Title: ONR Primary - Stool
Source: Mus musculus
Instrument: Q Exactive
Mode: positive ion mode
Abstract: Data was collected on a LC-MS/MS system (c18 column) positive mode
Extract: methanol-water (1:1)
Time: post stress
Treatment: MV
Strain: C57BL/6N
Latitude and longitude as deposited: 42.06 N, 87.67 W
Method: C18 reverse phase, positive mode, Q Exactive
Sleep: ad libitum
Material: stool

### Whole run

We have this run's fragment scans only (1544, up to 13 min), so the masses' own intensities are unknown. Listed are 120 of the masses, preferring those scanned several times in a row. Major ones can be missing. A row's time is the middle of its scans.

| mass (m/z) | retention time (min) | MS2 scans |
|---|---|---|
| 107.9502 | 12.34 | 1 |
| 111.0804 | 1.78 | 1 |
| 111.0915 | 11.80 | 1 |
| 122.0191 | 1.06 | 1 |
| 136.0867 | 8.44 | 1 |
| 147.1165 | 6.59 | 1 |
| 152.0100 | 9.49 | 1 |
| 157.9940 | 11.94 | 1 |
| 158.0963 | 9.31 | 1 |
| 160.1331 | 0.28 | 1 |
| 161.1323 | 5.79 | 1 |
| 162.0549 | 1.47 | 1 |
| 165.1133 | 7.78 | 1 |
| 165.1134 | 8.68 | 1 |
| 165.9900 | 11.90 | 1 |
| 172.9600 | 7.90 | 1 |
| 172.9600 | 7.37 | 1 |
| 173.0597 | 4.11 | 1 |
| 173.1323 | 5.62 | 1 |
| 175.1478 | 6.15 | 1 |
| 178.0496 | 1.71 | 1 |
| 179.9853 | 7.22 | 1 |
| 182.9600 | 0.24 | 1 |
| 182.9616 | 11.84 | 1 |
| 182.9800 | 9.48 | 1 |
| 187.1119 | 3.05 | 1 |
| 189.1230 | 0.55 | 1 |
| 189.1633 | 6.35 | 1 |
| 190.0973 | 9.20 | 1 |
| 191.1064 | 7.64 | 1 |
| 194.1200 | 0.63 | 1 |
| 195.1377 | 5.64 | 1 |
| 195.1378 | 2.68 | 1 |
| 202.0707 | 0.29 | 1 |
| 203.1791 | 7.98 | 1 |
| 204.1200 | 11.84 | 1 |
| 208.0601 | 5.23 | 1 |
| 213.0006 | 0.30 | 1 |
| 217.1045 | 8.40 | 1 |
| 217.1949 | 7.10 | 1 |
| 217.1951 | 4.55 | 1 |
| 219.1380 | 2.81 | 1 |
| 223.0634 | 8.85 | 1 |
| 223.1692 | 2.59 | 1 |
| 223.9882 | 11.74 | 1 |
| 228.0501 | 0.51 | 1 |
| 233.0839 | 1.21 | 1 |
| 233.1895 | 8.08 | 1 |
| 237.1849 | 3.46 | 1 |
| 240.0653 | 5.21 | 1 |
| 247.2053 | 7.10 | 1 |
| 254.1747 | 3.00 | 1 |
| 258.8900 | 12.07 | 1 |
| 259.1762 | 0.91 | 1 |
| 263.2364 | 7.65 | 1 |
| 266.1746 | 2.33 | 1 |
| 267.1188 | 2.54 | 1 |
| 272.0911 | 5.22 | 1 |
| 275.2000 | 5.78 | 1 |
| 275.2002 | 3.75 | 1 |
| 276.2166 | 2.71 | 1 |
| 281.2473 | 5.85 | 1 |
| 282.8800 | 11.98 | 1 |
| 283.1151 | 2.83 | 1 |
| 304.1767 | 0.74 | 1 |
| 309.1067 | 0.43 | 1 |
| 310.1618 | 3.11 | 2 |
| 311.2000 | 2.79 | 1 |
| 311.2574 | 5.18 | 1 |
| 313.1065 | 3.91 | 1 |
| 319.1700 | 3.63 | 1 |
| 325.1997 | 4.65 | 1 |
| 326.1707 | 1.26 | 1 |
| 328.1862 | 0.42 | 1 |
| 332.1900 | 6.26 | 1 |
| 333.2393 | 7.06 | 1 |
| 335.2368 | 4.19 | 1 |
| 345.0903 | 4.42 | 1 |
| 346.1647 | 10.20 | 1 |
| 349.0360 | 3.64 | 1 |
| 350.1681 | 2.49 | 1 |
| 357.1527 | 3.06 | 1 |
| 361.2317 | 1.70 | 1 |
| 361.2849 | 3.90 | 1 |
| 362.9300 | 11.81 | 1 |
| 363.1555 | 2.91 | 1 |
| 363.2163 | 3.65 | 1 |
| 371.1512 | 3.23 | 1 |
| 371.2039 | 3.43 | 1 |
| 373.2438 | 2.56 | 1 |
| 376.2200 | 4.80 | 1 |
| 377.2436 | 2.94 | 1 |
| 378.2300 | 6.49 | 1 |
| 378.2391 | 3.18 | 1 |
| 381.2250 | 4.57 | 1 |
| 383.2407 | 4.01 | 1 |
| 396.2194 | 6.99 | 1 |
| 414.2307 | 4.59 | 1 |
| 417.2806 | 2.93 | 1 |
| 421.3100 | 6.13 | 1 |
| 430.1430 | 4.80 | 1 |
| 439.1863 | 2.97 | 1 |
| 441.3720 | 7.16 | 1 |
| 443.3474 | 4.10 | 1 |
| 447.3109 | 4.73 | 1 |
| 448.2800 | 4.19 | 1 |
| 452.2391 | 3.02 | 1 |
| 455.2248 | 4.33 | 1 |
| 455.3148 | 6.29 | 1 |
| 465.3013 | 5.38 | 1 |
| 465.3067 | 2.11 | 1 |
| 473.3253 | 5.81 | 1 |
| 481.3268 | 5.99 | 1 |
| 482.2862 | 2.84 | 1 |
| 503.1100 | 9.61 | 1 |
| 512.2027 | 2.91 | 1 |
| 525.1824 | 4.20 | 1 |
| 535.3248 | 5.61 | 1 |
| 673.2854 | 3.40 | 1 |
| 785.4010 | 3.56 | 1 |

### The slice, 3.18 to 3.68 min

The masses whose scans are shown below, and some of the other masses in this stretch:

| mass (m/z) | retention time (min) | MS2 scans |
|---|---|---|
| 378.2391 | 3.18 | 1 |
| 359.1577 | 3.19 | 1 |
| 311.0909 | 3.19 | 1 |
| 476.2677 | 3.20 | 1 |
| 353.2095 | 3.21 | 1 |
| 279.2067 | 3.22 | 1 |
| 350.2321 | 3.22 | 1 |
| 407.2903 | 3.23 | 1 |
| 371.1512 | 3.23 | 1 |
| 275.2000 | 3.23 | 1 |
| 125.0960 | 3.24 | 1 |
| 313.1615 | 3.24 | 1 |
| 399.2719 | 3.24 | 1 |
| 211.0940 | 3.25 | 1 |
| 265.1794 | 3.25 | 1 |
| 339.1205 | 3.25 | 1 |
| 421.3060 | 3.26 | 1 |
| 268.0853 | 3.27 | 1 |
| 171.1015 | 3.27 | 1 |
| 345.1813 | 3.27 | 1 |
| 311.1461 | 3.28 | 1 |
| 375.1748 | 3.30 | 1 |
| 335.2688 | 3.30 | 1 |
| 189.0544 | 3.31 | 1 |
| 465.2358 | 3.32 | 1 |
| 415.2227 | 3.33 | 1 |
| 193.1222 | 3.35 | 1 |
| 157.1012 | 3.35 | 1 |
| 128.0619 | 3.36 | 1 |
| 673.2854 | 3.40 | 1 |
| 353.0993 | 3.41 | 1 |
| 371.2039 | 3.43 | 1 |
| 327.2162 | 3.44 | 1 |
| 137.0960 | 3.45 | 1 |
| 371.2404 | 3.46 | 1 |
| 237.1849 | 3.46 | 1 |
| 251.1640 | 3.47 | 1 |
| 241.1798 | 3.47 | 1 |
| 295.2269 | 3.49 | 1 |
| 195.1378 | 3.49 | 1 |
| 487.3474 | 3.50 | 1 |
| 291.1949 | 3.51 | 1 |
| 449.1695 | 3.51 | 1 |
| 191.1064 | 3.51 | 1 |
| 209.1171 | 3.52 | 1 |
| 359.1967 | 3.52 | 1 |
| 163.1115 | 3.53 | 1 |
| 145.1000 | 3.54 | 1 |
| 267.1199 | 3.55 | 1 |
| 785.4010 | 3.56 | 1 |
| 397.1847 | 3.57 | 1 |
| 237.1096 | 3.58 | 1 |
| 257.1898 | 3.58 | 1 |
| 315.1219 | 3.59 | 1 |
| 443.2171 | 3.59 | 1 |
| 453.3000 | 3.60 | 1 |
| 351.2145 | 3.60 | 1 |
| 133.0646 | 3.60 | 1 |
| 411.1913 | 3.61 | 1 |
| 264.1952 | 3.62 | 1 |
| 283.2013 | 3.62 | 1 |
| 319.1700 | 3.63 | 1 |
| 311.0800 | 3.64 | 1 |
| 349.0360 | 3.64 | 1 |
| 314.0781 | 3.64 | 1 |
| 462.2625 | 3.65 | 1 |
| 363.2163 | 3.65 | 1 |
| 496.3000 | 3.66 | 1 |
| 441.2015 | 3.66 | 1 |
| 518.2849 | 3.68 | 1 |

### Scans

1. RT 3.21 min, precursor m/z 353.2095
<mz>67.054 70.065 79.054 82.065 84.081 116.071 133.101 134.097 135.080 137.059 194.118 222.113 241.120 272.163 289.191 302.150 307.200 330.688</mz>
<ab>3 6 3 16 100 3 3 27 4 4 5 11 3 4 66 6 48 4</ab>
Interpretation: Fragments with one fitting formula: 134.097 C9H12N+, 84.081 C5H10N+, 82.065 C5H8N+, 70.065 C4H8N+.

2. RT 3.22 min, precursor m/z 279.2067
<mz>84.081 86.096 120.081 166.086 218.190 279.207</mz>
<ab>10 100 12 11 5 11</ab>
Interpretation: Ion formula probably C16H27N2O2+. A better scan would help confirm this.
Peak assignments:
- 279.207 C16H27N2O2+ (precursor)
- 218.190 C15H24N+ (loss of CH3NO2)
- 166.086 C9H12NO2+ (loss of C7H15N)
- 120.081 C8H10N+ (loss of C8H17NO2)
- 86.096 C5H12N+ (loss of C11H15NO2)
- 84.081 C5H10N+ (loss of C11H17NO2)

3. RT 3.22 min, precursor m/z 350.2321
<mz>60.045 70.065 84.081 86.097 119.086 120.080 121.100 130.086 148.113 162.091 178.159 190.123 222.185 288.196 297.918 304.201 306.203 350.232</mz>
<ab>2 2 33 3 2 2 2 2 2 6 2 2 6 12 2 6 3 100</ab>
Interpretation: Ion formula probably C20H32NO4+.
Peak assignments:
- 350.232 C20H32NO4+ (precursor)
- 288.196 C18H26NO2+ (loss of C2H6O2)
- 222.185 C14H24NO+ (loss of C6H8O3)
- 190.123 C12H16NO+ (loss of C8H16O3)
- 178.159 C12H20N+ (loss of C8H12O4)
- 162.091 C10H12NO+ (loss of C10H20O3)
- 148.113 C10H14N+
- 130.086 C6H12NO2+
- 121.100 C9H13+
- 120.080 C8H10N+
- 119.086 C9H11+
- 86.097 C5H12N+
- 84.081 C5H10N+
- 70.065 C4H8N+
- 60.045 C2H6NO+

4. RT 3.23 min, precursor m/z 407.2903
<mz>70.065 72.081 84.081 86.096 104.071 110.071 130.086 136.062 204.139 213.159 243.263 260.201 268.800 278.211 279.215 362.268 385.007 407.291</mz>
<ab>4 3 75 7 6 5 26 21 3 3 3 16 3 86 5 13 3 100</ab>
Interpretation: Ranked ion formulas (unconfirmed): C23H39N2O4+, score 0.63. The first would be C23H38N2O4 as [M+H]+. If C23H39N2O4+: fragment formulas: 362.268 C22H36NO3+, 278.211 C17H28NO2+, 260.201 C17H26NO+, 130.086 C6H12NO2+, 104.071 C4H10NO2+, 86.096 C5H12N+, 84.081 C5H10N+, 70.065 C4H8N+. Losses from the precursor: CH3NO to 362.268.

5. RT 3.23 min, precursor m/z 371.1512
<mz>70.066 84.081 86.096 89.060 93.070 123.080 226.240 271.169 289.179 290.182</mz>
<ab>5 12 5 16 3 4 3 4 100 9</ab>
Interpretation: Fragments with one fitting formula: 89.060 C4H9O2+, 84.081 C5H10N+, 70.066 C4H8N+.

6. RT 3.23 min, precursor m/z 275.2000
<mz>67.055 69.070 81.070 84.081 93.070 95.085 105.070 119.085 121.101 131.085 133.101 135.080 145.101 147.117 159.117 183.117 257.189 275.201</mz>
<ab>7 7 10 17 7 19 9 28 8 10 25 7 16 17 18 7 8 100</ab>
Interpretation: Losses from the precursor: H2O to 257.189. Fragments with one fitting formula: 159.117 C12H15+, 147.117 C11H15+, 145.101 C11H13+, 133.101 C10H13+, 131.085 C10H11+, 121.101 C9H13+, 119.085 C9H11+, 105.070 C8H9+, 95.085 C7H11+, 93.070 C7H9+, 84.081 C5H10N+, 81.070 C6H9+, 69.070 C5H9+, 67.055 C5H7+.

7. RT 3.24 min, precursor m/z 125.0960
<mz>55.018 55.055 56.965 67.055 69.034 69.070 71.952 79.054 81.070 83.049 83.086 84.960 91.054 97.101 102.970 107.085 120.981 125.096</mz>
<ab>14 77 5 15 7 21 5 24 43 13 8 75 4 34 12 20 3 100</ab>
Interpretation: Likely formula C8H12O ([M+H]+, ion C8H13O+).
Peak assignments:
- 125.096 C8H13O+ (precursor)
- 107.085 C8H11+ (loss of H2O)
- 97.101 C7H13+ (loss of CO)
- 91.054 C7H7+
- 83.086 C6H11+ (loss of C2H2O)
- 83.049 C5H7O+ (loss of C3H6)
- 81.070 C6H9+ (loss of C2H4O)
- 79.054 C6H7+ (loss of C2H6O)
- 69.070 C5H9+ (loss of C3H4O)
- 69.034 C4H5O+ (loss of C4H8)
- 67.055 C5H7+ (loss of C3H6O)
- 55.055 C4H7+ (loss of C4H6O)
- 55.018 C3H3O+ (loss of C5H10)

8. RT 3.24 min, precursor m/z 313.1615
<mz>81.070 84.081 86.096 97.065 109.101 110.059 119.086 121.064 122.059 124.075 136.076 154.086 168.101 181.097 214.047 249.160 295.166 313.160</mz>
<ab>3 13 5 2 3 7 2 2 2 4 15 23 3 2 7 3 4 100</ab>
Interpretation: Fragments with one fitting formula: 119.086 C9H11+, 109.101 C8H13+, 97.065 C6H9O+, 86.096 C5H12N+, 84.081 C5H10N+, 81.070 C6H9+.

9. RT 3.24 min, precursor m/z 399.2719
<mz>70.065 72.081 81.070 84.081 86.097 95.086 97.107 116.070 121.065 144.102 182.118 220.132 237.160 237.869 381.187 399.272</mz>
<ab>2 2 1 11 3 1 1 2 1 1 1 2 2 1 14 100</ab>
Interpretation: Fragments with one fitting formula: 144.102 C7H14NO2+, 121.065 C8H9O+, 116.070 C5H10NO2+, 95.086 C7H11+, 86.097 C5H12N+, 84.081 C5H10N+, 81.070 C6H9+, 72.081 C4H10N+, 70.065 C4H8N+.

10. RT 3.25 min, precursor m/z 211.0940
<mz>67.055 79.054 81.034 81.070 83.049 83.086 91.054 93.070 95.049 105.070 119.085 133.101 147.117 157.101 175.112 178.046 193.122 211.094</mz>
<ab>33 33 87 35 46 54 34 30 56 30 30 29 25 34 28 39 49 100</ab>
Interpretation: Ion formula probably C9H16NaO4+.
Candidates for C9H16O4 [M+Na]+, with the chance of each:
- Azelaic acid, O=C(O)CCCCCCCC(=O)O 0.27
- Suberic acid monomethyl ester, COC(=O)CCCCCCC(=O)O 0.04
- other 0.69
Peak assignments:
- 211.094 C9H16NaO4+ (precursor)
- 119.085 C9H11+
- 105.070 C8H9+
- 95.049 C6H7O+
- 93.070 C7H9+
- 91.054 C7H7+
- 83.086 C6H11+ (loss of C3H5NaO4)
- 83.049 C5H7O+ (loss of C4H9NaO3)
- 81.070 C6H9+ (loss of C3H7NaO4)
- 81.034 C5H5O+
- 79.054 C6H7+
- 67.055 C5H7+ (loss of C4H9NaO4)

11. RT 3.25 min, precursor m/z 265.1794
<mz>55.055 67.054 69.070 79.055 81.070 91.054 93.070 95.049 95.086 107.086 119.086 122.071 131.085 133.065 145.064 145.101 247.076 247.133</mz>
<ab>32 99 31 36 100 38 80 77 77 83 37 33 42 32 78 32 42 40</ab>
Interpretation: Fragments with one fitting formula: 145.101 C11H13+, 131.085 C10H11+, 119.086 C9H11+, 107.086 C8H11+, 95.086 C7H11+, 95.049 C6H7O+, 93.070 C7H9+, 91.054 C7H7+, 81.070 C6H9+, 79.055 C6H7+, 69.070 C5H9+, 67.054 C5H7+, 55.055 C4H7+.

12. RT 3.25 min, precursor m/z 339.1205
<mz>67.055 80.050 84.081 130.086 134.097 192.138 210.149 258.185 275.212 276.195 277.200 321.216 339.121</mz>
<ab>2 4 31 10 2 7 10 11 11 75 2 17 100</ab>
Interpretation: Fragments with one fitting formula: 130.086 C6H12NO2+, 84.081 C5H10N+.

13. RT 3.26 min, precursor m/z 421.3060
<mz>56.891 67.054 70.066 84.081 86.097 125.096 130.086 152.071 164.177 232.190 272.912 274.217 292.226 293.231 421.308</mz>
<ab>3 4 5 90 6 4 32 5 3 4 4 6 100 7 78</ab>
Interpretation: Ion formula probably C24H41N2O4+.
Peak assignments:
- 421.308 C24H41N2O4+ (precursor)
- 292.226 C18H30NO2+ (loss of C6H11NO2)
- 274.217 C18H28NO+ (loss of C6H13NO3)
- 152.071 C8H10NO2+
- 130.086 C6H12NO2+
- 86.097 C5H12N+
- 84.081 C5H10N+
- 70.066 C4H8N+
- 67.054 C5H7+

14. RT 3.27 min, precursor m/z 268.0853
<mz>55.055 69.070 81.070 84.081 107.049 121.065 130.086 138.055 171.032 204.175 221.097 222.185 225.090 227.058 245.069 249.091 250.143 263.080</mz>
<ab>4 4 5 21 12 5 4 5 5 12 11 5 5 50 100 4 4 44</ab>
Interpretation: Fragments with one fitting formula: 107.049 C7H7O+, 84.081 C5H10N+.

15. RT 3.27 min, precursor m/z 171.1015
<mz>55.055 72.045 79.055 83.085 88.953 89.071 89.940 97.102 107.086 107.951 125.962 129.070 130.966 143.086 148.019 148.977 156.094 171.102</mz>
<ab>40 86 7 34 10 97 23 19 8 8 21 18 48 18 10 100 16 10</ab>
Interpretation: The ion is C9H15O3+. Some main peaks are unassigned, so the spectrum may be mixed.

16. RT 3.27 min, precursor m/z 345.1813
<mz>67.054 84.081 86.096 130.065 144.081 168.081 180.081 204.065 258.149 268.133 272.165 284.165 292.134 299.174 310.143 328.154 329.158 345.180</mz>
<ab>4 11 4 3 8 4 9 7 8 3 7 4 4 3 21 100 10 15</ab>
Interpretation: The ion is C19H25N2O4+.
Candidates for C19H21NO4 [M+NH4]+, with the chance of each:
- Naloxone, C=CCN1CCC23c4c5ccc(O)c4OC2C(=O)CCC3(O)C1C5 0.06
- 6-(1-acetylindol-3-yl)-3,3,5,5-tetramethyloxane-2,4-dione, CC(=O)n1cc(C2OC(=O)C(C)(C)C(=O)C2(C)C)c2ccccc21 0.04
- other 0.90
Peak assignments:
- 345.180 C19H25N2O4+ (precursor)
- 328.154 C19H22NO4+ (loss of NH3)
- 310.143 C19H20NO3+ (loss of H2O + NH3)
- 292.134 C19H18NO2+ (loss of 2 H2O + NH3)
- 284.165 C18H22NO2+ (loss of CH3NO2)
- 272.165 C17H22NO2+ (loss of C2H3NO2)
- 258.149 C16H20NO2+ (loss of C3H5NO2)
- 204.065 C11H10NO3+ (loss of C8H15NO)
- 180.081 C13H10N+ (loss of C6H15NO4)
- 144.081 C10H10N+
- 86.096 C5H12N+
- 84.081 C5H10N+

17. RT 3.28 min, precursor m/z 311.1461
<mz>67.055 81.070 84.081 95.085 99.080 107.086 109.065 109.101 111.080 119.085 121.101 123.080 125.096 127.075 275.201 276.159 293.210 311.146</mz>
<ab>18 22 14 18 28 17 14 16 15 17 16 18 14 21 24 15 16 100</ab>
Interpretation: Fragments with one fitting formula: 127.075 C7H11O2+, 125.096 C8H13O+, 123.080 C8H11O+, 121.101 C9H13+, 119.085 C9H11+, 111.080 C7H11O+, 109.101 C8H13+, 109.065 C7H9O+, 107.086 C8H11+, 99.080 C6H11O+, 95.085 C7H11+, 84.081 C5H10N+, 81.070 C6H9+, 67.055 C5H7+.

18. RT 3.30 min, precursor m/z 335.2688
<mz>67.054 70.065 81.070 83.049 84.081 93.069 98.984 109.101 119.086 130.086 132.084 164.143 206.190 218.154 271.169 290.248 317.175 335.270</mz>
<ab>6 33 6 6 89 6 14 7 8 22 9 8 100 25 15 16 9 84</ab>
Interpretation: The ion is C20H35N2O2+.
Peak assignments:
- 335.270 C20H35N2O2+ (precursor)
- 290.248 C19H32NO+ (loss of CH3NO)
- 218.154 C14H20NO+ (loss of C6H15NO)
- 206.190 C14H24N+ (loss of C6H11NO2)
- 164.143 C11H18N+ (loss of C9H17NO2)
- 130.086 C6H12NO2+
- 119.086 C9H11+
- 109.101 C8H13+
- 93.069 C7H9+
- 84.081 C5H10N+
- 83.049 C5H7O+
- 81.070 C6H9+
- 70.065 C4H8N+
- 67.054 C5H7+

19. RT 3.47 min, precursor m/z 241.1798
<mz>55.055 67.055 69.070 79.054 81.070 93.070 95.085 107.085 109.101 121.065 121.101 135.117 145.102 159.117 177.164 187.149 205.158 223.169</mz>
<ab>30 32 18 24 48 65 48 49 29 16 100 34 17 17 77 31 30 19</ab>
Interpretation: The ion is C14H25O3+.
Peak assignments:
- 223.169 C14H23O2+ (loss of H2O)
- 205.158 C14H21O+ (loss of 2 H2O)
- 187.149 C14H19+ (loss of 3 H2O)
- 177.164 C13H21+ (loss of CH2O2 + H2O)
- 159.117 C12H15+
- 145.102 C11H13+
- 135.117 C10H15+ (loss of C4H10O3)
- 121.101 C9H13+ (loss of C5H12O3)
- 121.065 C8H9O+
- 109.101 C8H13+ (loss of C6H12O3)
- 107.085 C8H11+ (loss of C6H14O3)
- 95.085 C7H11+ (loss of C7H14O3)
- 93.070 C7H9+ (loss of C7H16O3)
- 81.070 C6H9+ (loss of C8H16O3)
- 79.054 C6H7+ (loss of C8H18O3)
- 69.070 C5H9+ (loss of C9H16O3)
- 67.055 C5H7+ (loss of C9H18O3)
- 55.055 C4H7+ (loss of C10H18O3)

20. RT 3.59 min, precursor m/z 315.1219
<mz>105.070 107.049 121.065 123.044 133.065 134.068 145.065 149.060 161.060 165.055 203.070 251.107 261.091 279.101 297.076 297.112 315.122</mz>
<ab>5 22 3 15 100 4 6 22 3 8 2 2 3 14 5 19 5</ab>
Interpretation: Likely formula C18H18O5 ([M+H]+, ion C18H19O5+). Likely class: Furanoid lignans.
Candidates for C18H18O5 [M+H]+, with the chance of each:
- 5-Hydroxyenterolactone, O=C1OCC(Cc2cccc(O)c2)C1Cc1cc(O)cc(O)c1 0.26
- 4'-Hydroxyenterolactone, O=C1OCC(Cc2ccc(O)c(O)c2)C1Cc1cccc(O)c1 0.10
- 4-Hydroxyenterolactone, O=C1OCC(Cc2cccc(O)c2)C1Cc1ccc(O)c(O)c1 0.08
- 6'-Hydroxyenterolactone, O=C1OCC(Cc2cc(O)ccc2O)C1Cc1cccc(O)c1 0.04
- 6-Hydroxyenterolactone, O=C1OCC(Cc2cccc(O)c2)C1Cc1cc(O)ccc1O 0.04
- other 0.48
Peak assignments:
- 315.122 C18H19O5+ (precursor)
- 297.112 C18H17O4+ (loss of H2O)
- 279.101 C18H15O3+ (loss of 2 H2O)
- 165.055 C9H9O3+ (loss of C9H10O2)
- 149.060 C9H9O2+ (loss of C9H10O3)
- 145.065 C10H9O+ (loss of C8H10O4)
- 133.065 C9H9O+ (loss of C9H10O4)
- 123.044 C7H7O2+ (loss of C11H12O3)
- 107.049 C7H7O+
- 105.070 C8H9+

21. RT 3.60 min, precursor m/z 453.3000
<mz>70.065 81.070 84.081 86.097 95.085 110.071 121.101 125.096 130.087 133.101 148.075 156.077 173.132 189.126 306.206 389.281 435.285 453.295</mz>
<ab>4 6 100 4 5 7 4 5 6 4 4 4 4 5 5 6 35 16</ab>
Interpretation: Fragments with one fitting formula: 130.087 C6H12NO2+, 110.071 C5H8N3+, 84.081 C5H10N+, 81.070 C6H9+.

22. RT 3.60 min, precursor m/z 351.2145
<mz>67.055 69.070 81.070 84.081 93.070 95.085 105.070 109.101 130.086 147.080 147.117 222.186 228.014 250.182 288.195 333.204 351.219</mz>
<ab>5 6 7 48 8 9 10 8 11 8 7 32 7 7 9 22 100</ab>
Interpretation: Losses from the precursor: H2O to 333.204. Fragments with one fitting formula: 147.117 C11H15+, 130.086 C6H12NO2+, 109.101 C8H13+, 105.070 C8H9+, 95.085 C7H11+, 93.070 C7H9+, 84.081 C5H10N+, 81.070 C6H9+, 69.070 C5H9+, 67.055 C5H7+.

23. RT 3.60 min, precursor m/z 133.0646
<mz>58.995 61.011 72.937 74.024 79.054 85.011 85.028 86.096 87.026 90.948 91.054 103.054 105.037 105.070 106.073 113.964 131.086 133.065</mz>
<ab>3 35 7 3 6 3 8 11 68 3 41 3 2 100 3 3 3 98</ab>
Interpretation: Losses from the precursor: CO to 105.070, C2H2O to 91.054. Fragments with one fitting formula: 105.070 C8H9+, 91.054 C7H7+, 86.096 C5H12N+, 79.054 C6H7+.

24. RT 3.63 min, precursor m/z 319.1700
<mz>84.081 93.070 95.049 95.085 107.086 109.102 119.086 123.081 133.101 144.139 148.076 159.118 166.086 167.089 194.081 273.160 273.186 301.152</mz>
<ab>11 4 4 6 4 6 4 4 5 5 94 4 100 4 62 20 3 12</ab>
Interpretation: Fragments with one fitting formula: 109.102 C8H13+, 95.085 C7H11+, 84.081 C5H10N+.

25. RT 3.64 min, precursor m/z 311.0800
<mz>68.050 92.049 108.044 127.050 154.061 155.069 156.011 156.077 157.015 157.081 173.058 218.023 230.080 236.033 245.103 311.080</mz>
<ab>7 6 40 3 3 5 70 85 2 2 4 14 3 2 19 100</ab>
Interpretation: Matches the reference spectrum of Sulfadimethoxine. Formula C12H14N4O4S, ion [M+H]+, structure COc1cc(NS(=O)(=O)c2ccc(N)cc2)nc(OC)n1. The isomer Sulfadoxine (COc1ncnc(NS(=O)(=O)c2ccc(N)cc2)c1OC) fits about as well.
Peak assignments:
- 311.080 C12H15N4O4S+ (precursor)
- 245.103 C12H13N4O2+ (loss of H2O2S)
- 218.023 C6H8N3O4S+ (loss of C6H7N)
- 156.077 C6H10N3O2+ (loss of C6H5NO2S)
- 156.011 C6H6NO2S+ (loss of C6H9N3O2)
- 154.061 C6H8N3O2+ (loss of C6H7NO2S)
- 127.050 C5H7N2O2+ (loss of C7H8N2O2S)
- 108.044 C6H6NO+
- 92.049 C6H6N+

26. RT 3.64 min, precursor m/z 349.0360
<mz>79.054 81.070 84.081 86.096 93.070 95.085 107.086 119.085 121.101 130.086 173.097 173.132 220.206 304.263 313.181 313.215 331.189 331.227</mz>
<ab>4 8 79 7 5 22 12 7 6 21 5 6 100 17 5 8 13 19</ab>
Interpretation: Elutes with scan 25, and the two masses fit one molecule, C12H14N4O4S, as [M+H]+ there and [M+K]+ here. So this ion is probably C12H14KN4O4S+.

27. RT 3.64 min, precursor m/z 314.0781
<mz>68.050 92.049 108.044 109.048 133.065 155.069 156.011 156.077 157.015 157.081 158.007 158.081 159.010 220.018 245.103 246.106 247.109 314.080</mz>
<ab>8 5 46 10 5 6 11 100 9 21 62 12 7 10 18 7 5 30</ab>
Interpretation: Fragments with one fitting formula: 158.081 C7H12NO3+, 156.077 C6H10N3O2+, 108.044 C6H6NO+, 92.049 C6H6N+, 68.050 C4H6N+.

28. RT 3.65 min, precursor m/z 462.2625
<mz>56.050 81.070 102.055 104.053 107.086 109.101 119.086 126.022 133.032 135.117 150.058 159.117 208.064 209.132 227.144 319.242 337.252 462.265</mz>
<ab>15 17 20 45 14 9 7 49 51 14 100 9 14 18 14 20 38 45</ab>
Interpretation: Ion formula probably C29H36NO4+. May be an in-source fragment. Some main peaks are unassigned, so the spectrum may be mixed.

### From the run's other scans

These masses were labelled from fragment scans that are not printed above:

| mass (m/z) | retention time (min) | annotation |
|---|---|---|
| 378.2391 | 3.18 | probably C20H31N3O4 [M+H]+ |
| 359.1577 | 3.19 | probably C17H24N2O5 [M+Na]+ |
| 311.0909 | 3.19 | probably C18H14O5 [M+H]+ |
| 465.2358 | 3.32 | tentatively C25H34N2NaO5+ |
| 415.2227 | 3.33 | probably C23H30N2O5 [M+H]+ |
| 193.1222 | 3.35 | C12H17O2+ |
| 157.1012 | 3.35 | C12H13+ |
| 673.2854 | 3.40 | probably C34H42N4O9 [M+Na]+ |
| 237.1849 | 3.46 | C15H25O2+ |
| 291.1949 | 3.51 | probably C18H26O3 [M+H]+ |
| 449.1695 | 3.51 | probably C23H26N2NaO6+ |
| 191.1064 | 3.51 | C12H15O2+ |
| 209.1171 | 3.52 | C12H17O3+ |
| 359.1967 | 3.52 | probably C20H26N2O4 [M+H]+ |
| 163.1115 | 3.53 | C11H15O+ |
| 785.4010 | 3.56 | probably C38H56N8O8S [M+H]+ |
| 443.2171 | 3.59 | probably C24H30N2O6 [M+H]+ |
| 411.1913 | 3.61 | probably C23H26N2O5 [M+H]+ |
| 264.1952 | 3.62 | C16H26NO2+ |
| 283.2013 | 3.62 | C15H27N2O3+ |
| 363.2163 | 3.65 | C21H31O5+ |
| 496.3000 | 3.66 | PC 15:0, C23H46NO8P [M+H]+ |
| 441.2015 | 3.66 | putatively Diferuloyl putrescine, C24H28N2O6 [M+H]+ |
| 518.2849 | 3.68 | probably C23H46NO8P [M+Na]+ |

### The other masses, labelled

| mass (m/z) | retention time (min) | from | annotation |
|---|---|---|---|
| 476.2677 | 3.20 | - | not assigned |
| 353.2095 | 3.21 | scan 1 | not assigned |
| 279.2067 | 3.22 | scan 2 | tentatively C16H27N2O2+ |
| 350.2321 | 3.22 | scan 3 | tentatively C20H32NO4+ |
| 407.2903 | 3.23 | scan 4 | not assigned |
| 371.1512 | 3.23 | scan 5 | not assigned |
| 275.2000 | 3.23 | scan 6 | not assigned |
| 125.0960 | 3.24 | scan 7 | probably C8H12O [M+H]+ |
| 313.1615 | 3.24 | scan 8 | not assigned |
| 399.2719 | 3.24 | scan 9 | not assigned |
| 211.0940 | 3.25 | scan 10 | tentatively C9H16NaO4+ |
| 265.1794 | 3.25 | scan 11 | not assigned |
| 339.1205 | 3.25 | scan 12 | not assigned |
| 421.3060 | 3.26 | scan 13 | tentatively C24H41N2O4+ |
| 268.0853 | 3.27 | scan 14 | not assigned |
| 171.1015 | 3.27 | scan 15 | probably C9H15O3+ (the spectrum may be mixed) |
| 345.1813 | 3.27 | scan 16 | C19H25N2O4+ |
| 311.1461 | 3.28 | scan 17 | not assigned |
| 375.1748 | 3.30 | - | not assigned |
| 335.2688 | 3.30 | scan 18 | C20H35N2O2+ |
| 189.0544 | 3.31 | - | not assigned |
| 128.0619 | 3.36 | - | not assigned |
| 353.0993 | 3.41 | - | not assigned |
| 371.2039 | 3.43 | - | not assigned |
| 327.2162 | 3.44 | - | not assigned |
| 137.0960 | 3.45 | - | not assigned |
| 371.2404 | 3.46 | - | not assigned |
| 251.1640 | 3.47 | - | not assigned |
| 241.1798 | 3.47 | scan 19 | C14H25O3+ |
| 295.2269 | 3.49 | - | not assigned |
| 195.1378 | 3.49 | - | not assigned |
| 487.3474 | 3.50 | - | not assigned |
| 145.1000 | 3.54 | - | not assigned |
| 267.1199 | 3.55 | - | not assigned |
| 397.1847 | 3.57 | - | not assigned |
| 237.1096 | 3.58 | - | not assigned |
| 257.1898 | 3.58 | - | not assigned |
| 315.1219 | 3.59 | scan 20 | probably C18H18O5 [M+H]+ |
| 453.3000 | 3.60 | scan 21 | not assigned |
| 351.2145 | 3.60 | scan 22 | not assigned |
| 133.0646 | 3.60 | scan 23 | not assigned |
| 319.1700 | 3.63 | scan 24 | not assigned |
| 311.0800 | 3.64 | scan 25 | putatively Sulfadimethoxine or an isomer, C12H14N4O4S [M+H]+, often an added standard |
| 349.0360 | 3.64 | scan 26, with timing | probably [M+K]+ of the molecule that gives 311.0800 (putatively Sulfadimethoxine or an isomer), often an added standard |
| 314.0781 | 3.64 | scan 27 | not assigned |
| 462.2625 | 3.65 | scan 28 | tentatively C29H36NO4+ (the spectrum may be mixed) |

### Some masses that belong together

- At 3.64 min, 2 masses probably come from one molecule, putatively Sulfadimethoxine or an isomer (C12H14N4O4S), often an added standard: 311.0800 [M+H]+ and 349.0360 [M+K]+.